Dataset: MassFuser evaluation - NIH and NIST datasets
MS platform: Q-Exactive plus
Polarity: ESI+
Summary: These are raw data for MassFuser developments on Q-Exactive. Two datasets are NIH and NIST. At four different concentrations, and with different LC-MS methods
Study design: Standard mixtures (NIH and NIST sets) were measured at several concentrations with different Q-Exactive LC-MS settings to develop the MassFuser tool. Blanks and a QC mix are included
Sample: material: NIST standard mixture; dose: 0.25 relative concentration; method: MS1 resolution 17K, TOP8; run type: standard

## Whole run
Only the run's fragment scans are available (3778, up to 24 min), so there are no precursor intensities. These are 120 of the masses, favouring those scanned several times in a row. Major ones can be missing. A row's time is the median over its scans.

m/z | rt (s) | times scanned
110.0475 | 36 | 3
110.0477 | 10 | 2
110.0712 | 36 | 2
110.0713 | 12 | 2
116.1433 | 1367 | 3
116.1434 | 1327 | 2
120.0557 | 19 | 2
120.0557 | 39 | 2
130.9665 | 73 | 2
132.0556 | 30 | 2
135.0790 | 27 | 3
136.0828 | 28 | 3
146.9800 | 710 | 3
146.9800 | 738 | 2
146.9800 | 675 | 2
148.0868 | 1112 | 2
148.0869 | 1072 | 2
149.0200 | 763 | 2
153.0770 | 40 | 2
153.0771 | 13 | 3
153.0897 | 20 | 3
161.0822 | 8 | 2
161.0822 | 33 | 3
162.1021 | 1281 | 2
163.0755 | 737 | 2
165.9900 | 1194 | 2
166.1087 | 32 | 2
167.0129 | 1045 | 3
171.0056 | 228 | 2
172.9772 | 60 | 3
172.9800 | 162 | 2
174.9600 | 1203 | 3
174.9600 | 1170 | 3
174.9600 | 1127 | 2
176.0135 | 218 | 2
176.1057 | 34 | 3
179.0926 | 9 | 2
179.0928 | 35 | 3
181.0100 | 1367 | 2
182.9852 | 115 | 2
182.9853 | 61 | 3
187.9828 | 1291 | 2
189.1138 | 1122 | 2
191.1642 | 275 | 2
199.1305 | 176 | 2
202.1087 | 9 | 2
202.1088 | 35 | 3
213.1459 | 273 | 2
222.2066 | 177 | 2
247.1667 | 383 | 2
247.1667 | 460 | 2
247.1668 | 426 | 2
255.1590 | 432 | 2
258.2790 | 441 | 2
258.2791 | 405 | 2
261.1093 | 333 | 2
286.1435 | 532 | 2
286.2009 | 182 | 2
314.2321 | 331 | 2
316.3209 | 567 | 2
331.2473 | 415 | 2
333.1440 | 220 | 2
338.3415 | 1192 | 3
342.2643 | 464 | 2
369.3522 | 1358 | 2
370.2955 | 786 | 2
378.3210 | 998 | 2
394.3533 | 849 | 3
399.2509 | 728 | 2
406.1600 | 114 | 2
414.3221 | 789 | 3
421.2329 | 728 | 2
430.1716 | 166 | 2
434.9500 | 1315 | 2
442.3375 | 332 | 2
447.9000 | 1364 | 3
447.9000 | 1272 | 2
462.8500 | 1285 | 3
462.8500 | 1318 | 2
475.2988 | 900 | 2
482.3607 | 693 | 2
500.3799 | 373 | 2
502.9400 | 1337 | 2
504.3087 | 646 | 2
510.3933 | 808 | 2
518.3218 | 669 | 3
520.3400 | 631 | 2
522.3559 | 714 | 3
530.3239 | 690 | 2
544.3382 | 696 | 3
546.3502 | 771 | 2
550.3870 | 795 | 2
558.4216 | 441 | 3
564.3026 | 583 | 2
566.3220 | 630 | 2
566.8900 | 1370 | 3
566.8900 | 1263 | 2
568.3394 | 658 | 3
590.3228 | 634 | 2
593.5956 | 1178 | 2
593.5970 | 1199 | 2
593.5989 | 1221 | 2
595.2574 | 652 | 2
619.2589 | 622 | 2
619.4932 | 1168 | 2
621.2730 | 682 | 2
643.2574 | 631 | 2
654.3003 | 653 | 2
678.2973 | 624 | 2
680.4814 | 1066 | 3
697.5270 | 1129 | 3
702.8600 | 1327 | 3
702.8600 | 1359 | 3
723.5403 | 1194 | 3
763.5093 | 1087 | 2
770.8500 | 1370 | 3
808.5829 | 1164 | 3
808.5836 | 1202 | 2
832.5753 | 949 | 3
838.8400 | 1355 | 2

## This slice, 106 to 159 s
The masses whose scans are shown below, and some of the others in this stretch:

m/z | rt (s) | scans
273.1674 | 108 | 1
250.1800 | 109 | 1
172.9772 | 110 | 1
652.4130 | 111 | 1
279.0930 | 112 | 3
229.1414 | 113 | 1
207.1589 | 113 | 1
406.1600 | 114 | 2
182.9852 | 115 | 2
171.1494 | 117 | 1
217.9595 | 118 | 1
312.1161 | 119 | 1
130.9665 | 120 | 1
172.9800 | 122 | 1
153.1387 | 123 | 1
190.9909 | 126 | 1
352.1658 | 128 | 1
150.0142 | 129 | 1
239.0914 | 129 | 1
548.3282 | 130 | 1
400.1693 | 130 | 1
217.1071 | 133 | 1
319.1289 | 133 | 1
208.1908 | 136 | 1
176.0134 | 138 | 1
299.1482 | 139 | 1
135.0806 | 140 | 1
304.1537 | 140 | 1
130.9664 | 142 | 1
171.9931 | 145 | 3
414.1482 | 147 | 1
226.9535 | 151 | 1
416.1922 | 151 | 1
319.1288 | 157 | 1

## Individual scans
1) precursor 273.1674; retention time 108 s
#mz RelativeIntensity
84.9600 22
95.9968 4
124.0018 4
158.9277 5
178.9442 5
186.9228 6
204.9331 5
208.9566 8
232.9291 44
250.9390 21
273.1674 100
Likely inorganic or metal-containing ion.

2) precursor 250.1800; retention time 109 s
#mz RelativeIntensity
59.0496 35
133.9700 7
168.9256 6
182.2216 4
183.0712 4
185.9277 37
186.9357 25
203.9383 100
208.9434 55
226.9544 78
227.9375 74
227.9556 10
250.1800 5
Likely inorganic or metal-containing ion.

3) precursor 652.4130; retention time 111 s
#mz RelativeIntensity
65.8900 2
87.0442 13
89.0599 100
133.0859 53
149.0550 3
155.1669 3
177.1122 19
Likely HO-PEG14-OH, OCCOCCOCCOCCOCCOCCOCCOCCOCCOCCOCCOCCOCCOCCO (C28H58O15, [M+NH4]+). Likely class: Organooxygen compounds.
Peak formulas, by exact mass:
87.0442 C4H7O2+
89.0599 C4H9O2+
133.0859 C6H13O3+
177.1122 C8H17O4+
Structure candidates for C28H58O15 [M+NH4]+, most likely first:
86% HO-PEG14-OH, OCCOCCOCCOCCOCCOCCOCCOCCOCCOCCOCCOCCOCCOCCO
14% something else

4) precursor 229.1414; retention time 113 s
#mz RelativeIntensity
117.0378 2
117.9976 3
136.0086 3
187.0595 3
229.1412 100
Ion formula probably C10H22NaO4+. Another ion of the same compound would help confirm this.

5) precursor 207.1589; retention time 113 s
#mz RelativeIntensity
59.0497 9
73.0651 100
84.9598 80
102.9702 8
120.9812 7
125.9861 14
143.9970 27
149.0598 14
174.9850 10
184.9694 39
Ion formula probably C10H23O4+. Some main peaks are unassigned, so the spectrum may be mixed.

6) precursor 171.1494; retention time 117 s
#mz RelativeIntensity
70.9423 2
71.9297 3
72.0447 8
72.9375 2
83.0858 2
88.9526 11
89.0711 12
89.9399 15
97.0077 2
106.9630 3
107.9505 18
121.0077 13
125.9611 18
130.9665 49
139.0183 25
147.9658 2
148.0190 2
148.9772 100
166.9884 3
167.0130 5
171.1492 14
Ion formula probably C9H19N2O+. A better scan would help confirm this. Some main peaks are unassigned, so the spectrum may be mixed.

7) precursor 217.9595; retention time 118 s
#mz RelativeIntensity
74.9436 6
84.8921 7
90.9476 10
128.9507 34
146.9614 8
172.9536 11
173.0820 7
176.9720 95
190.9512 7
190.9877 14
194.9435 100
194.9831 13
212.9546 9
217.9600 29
Likely inorganic or metal-containing ion.

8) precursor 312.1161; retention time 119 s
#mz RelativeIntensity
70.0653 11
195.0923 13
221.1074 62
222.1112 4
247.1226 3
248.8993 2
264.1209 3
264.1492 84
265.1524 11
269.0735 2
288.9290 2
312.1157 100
Likely 6-piperazin-1-ylbenzo[b][1,4]benzothiazepine 11-oxide, O=S1c2ccccc2N=C(N2CCNCC2)c2ccccc21 (C17H17N3OS, [M+H]+). Likely class: Benzothiazepines.
Peak formulas, by exact mass:
70.0653 C4H8N+
195.0923 C13H11N2+
221.1074 C15H13N2+
264.1492 C17H18N3+
312.1157 C17H18N3OS+ precursor
Structure candidates for C17H17N3OS [M+H]+, most likely first:
76% 6-piperazin-1-ylbenzo[b][1,4]benzothiazepine 11-oxide, O=S1c2ccccc2N=C(N2CCNCC2)c2ccccc21
24% something else

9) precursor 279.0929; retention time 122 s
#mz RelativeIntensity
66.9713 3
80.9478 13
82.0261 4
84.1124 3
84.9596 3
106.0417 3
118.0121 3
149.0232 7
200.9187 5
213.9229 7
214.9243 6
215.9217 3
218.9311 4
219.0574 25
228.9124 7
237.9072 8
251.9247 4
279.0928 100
Ion formula probably C18H16OP+. A better scan would help confirm this.

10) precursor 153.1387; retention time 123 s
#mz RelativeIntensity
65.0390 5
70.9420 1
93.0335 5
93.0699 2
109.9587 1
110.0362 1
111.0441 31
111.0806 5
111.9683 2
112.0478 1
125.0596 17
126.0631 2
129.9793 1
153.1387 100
Ion formula probably C9H17N2+. Another ion of the same compound would help confirm this.

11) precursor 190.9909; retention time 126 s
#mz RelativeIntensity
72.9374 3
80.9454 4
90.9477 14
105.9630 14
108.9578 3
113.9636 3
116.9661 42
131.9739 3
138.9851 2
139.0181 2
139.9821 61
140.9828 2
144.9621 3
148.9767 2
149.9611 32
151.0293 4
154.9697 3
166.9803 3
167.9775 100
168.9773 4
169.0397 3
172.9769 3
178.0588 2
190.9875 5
Likely inorganic or metal-containing ion.

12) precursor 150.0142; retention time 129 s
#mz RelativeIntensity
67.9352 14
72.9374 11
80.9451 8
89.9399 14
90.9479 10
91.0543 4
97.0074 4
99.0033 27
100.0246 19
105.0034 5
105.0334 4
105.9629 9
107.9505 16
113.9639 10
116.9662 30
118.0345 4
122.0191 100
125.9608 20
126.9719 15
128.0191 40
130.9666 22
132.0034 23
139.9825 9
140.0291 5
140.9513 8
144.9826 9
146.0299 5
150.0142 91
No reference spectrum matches. No confident formula. Precursor loses H2O to 132.0034, CO to 122.0191.

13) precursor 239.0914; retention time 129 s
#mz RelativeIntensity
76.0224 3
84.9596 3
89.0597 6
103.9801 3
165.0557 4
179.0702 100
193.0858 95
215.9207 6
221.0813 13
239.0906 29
C12H15O5+; most likely C12H14O5 as [M+H]+. No structure assigned.
Peak formulas, by exact mass:
89.0597 C4H9O2+
179.0702 C10H11O3+
193.0858 C11H13O3+
221.0813 C12H13O4+
239.0906 C12H15O5+ precursor
Structure candidates for C12H14O5 [M+H]+, most likely first:
19% 3-carboxy-4-methyl-5-propylene-2-furanpropanoic acid, CC=Cc1oc(CCC(=O)O)c(C(=O)O)c1C
14% 3,4-dimethyl-5-carboxyethyl-2-furanacrylic acid, Cc1c(C=CC(=O)O)oc(CCC(=O)O)c1C
4% CC1=CC(=O)C(CC(=O)O)(CC(=O)O)C(C)=C1
3% CC1=CC=C(C)C(CC(=O)O)(CC(=O)O)C1=O
60% something else

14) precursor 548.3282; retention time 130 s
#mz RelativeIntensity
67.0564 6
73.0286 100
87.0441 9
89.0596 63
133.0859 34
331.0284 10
C23H50NO13+; most likely C23H46O13 as [M+NH4]+. No structure assigned. Likely class: Carboxylic acids and derivatives.
Peak formulas, by exact mass:
73.0286 C3H5O2+
87.0441 C4H7O2+
89.0596 C4H9O2+
133.0859 C6H13O3+
Structure candidates for C23H46O13 [M+NH4]+, most likely first:
20% O=COCCOCCOCCOCCOCCOCCOCCOCCOCCOCCOCCO (in silico)
80% something else

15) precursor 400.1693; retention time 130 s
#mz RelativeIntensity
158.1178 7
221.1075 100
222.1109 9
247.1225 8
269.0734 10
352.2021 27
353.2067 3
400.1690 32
[M+H]+, C21H25N3O3S, [O-][S+]1c2ccccc2N=C(N2CCN(CCOCCO)CC2)c2ccccc21, Quetiapine Sulfoxide [level 2]. Belongs to Organoheterocyclic compounds > Benzothiazepines.
Peak formulas, by exact mass:
158.1178 C8H16NO2+
221.1075 C15H13N2+
247.1225 C17H15N2+
269.0734 C15H13N2OS+
352.2021 C21H26N3O2+
400.1690 C21H26N3O3S+ precursor

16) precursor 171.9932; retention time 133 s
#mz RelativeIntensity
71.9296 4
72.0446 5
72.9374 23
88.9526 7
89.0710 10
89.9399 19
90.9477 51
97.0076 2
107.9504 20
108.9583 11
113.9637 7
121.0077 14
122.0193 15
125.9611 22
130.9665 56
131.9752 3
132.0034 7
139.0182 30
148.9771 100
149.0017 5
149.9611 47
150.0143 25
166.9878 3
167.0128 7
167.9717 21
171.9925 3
Likely inorganic or metal-containing ion.

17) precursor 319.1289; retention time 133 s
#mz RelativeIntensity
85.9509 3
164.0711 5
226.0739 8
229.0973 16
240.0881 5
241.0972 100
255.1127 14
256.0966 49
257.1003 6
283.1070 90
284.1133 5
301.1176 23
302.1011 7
C16H19N2O5+; most likely C16H18N2O5 as [M+H]+. No structure assigned.
Peak formulas, by exact mass:
164.0711 C9H10NO2+
229.0973 C13H13N2O2+
240.0881 C11H14NO5+
241.0972 C14H13N2O2+
255.1127 C15H15N2O2+
256.0966 C15H14NO3+
283.1070 C16H15N2O3+
301.1176 C16H17N2O4+
302.1011 C16H16NO5+
Structure candidates for C16H18N2O5 [M+H]+, most likely first:
19% C=CC1=C(C)C(=O)NC1(O)C=C1NC(=O)C(CCC(=O)O)=C1C
8% C=CC1=C(C)C(=O)NC1=CC1(O)NC(=O)C(CCC(=O)O)=C1C
6% C=CC1=C(C)C(O)(C=C2NC(=O)C(CCC(=O)O)=C2C)NC1=O
67% something else

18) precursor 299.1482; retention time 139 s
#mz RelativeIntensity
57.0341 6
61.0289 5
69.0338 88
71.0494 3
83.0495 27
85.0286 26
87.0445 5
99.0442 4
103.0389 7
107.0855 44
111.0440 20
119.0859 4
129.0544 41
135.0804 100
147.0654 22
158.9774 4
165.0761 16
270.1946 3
C15H23O6+; most likely C15H22O6 as [M+H]+. No structure assigned.
Peak formulas, by exact mass:
57.0341 C3H5O+
61.0289 C2H5O2+
69.0338 C4H5O+
83.0495 C5H7O+
85.0286 C4H5O2+
87.0445 C4H7O2+
103.0389 C4H7O3+
107.0855 C8H11+
111.0440 C6H7O2+
119.0859 C9H11+
129.0544 C6H9O3+
135.0804 C9H11O+
147.0654 C6H11O4+
165.0761 C6H13O5+
Structure candidates for C15H22O6 [M+H]+, most likely first:
14% Cc1ccc(C2OCC(O)C(C(O)C(O)CO)O2)cc1C
11% Cc1ccc(C2OC(CO)C(O)C(C(O)CO)O2)cc1C
5% Cc1ccc(C2OCC(O)C(C(O)C(O)CO)O2)c(C)c1
70% something else

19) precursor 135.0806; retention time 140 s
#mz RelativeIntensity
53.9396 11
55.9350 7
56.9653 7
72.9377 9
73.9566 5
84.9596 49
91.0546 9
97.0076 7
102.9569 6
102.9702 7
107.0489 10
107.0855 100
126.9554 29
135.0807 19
C9H11O+; most likely C9H10O as [M+H]+. No structure assigned.
Peak formulas, by exact mass:
91.0546 C7H7+
107.0489 C7H7O+
107.0855 C8H11+
135.0807 C9H11O+ precursor
Structure candidates for C9H10O [M+H]+, most likely first:
32% 2,4-Dimethylbenzaldehyde, Cc1ccc(C=O)c(C)c1
13% 3,4-Dimethylbenzaldehyde, Cc1ccc(C=O)cc1C
7% 1,4,5,6-tetrahydroinden-2-one, O=C1C=C2CCCC=C2C1
48% something else

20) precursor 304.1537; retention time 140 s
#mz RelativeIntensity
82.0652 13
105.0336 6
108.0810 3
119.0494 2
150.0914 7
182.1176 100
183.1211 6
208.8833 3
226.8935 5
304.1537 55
C17H21NO4, seen as [M+H]+. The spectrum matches Cocaine, COC(=O)C1C(OC(=O)c2ccccc2)CC2CCC1N2C (MSI level 2). Class: Benzene and substituted derivatives.
Peak formulas, by exact mass:
82.0652 C5H8N+
105.0336 C7H5O+ benzoyl
108.0810 C7H10N+
119.0494 C8H7O+
150.0914 C9H12NO+
182.1176 C10H16NO2+
304.1537 C17H22NO4+ precursor

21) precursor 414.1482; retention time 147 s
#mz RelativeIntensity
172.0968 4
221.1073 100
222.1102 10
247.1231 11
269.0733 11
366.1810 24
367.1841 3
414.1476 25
C21H24N3O4S+; most likely C21H23N3O4S as [M+H]+. No structure assigned. Likely class: Benzothiazepines.
Peak formulas, by exact mass:
172.0968 C8H14NO3+
221.1073 C15H13N2+
247.1231 C17H15N2+
269.0733 C15H13N2OS+
366.1810 C21H24N3O3+
414.1476 C21H24N3O4S+ precursor
Structure candidates for C21H23N3O4S [M+H]+, most likely first:
20% O=C(O)COCCN1CCN(C2=Nc3ccccc3S(=O)c3ccccc32)CC1 (in silico)
80% something else

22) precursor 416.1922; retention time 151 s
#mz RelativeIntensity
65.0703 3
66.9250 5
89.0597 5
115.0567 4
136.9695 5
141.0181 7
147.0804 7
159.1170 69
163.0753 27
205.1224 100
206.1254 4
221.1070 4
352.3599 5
C19H30NO9+; most likely C19H26O9 as [M+NH4]+. No structure assigned.
Peak formulas, by exact mass:
89.0597 C4H9O2+
141.0181 C6H5O4+
147.0804 C10H11O+
159.1170 C12H15+
163.0753 C10H11O2+
205.1224 C13H17O2+

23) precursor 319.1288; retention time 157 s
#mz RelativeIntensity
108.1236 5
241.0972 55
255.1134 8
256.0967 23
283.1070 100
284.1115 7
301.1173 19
C16H19N2O5+; most likely C16H18N2O5 as [M+H]+. No structure assigned.
Peak formulas, by exact mass:
241.0972 C14H13N2O2+
255.1134 C15H15N2O2+
256.0967 C15H14NO3+
283.1070 C16H15N2O3+
301.1173 C16H17N2O4+
Structure candidates for C16H18N2O5 [M+H]+, most likely first:
19% C=CC1=C(C)C(=O)NC1(O)C=C1NC(=O)C(CCC(=O)O)=C1C
8% C=CC1=C(C)C(=O)NC1=CC1(O)NC(=O)C(CCC(=O)O)=C1C
6% C=CC1=C(C)C(O)(C=C2NC(=O)C(CCC(=O)O)=C2C)NC1=O
67% something else

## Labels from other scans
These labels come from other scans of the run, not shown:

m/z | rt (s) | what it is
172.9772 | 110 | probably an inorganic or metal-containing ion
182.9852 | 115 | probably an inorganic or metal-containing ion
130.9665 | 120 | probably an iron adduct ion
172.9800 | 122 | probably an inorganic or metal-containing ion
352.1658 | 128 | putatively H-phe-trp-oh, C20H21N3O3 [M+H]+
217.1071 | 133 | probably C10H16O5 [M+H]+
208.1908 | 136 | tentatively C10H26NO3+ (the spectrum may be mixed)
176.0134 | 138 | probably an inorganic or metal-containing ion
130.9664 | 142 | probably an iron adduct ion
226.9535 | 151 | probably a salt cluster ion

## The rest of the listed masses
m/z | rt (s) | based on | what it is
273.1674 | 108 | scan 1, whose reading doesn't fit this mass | unknown
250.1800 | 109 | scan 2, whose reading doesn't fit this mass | unknown
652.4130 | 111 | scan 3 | likely HO-PEG14-OH, C28H58O15 [M+NH4]+, usually a lab contaminant
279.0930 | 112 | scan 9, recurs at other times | tentatively C18H16OP+ (perhaps background, or a peak's tail)
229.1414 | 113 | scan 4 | tentatively C10H22NaO4+
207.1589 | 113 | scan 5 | tentatively C10H23O4+ (the spectrum may be mixed)
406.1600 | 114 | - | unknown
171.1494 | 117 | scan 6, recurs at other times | tentatively C9H19N2O+ (the spectrum may be mixed) (perhaps background, or a peak's tail)
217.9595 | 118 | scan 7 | probably an inorganic or metal-containing ion
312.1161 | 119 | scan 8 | likely 6-piperazin-1-ylbenzo[b][1,4]benzothiazepine 11-oxide, C17H17N3OS [M+H]+
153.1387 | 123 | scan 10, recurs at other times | tentatively C9H17N2+ (perhaps background, or a peak's tail)
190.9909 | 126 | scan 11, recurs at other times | probably an inorganic or metal-containing ion (perhaps background, or a peak's tail)
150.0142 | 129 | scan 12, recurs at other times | unknown (perhaps background, or a peak's tail)
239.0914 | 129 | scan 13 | probably C12H14O5 [M+H]+
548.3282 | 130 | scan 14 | probably C23H46O13 [M+NH4]+
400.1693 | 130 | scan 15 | putatively Quetiapine Sulfoxide, C21H25N3O3S [M+H]+
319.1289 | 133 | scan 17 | probably C16H18N2O5 [M+H]+
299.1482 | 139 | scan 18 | probably C15H22O6 [M+H]+
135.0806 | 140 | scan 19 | probably C9H10O [M+H]+
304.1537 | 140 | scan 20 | putatively Cocaine, C17H21NO4 [M+H]+
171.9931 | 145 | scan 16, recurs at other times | probably an inorganic or metal-containing ion (perhaps background, or a peak's tail)
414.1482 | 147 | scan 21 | probably C21H23N3O4S [M+H]+
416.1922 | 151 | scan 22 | probably C19H26O9 [M+NH4]+
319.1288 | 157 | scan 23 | probably C16H18N2O5 [M+H]+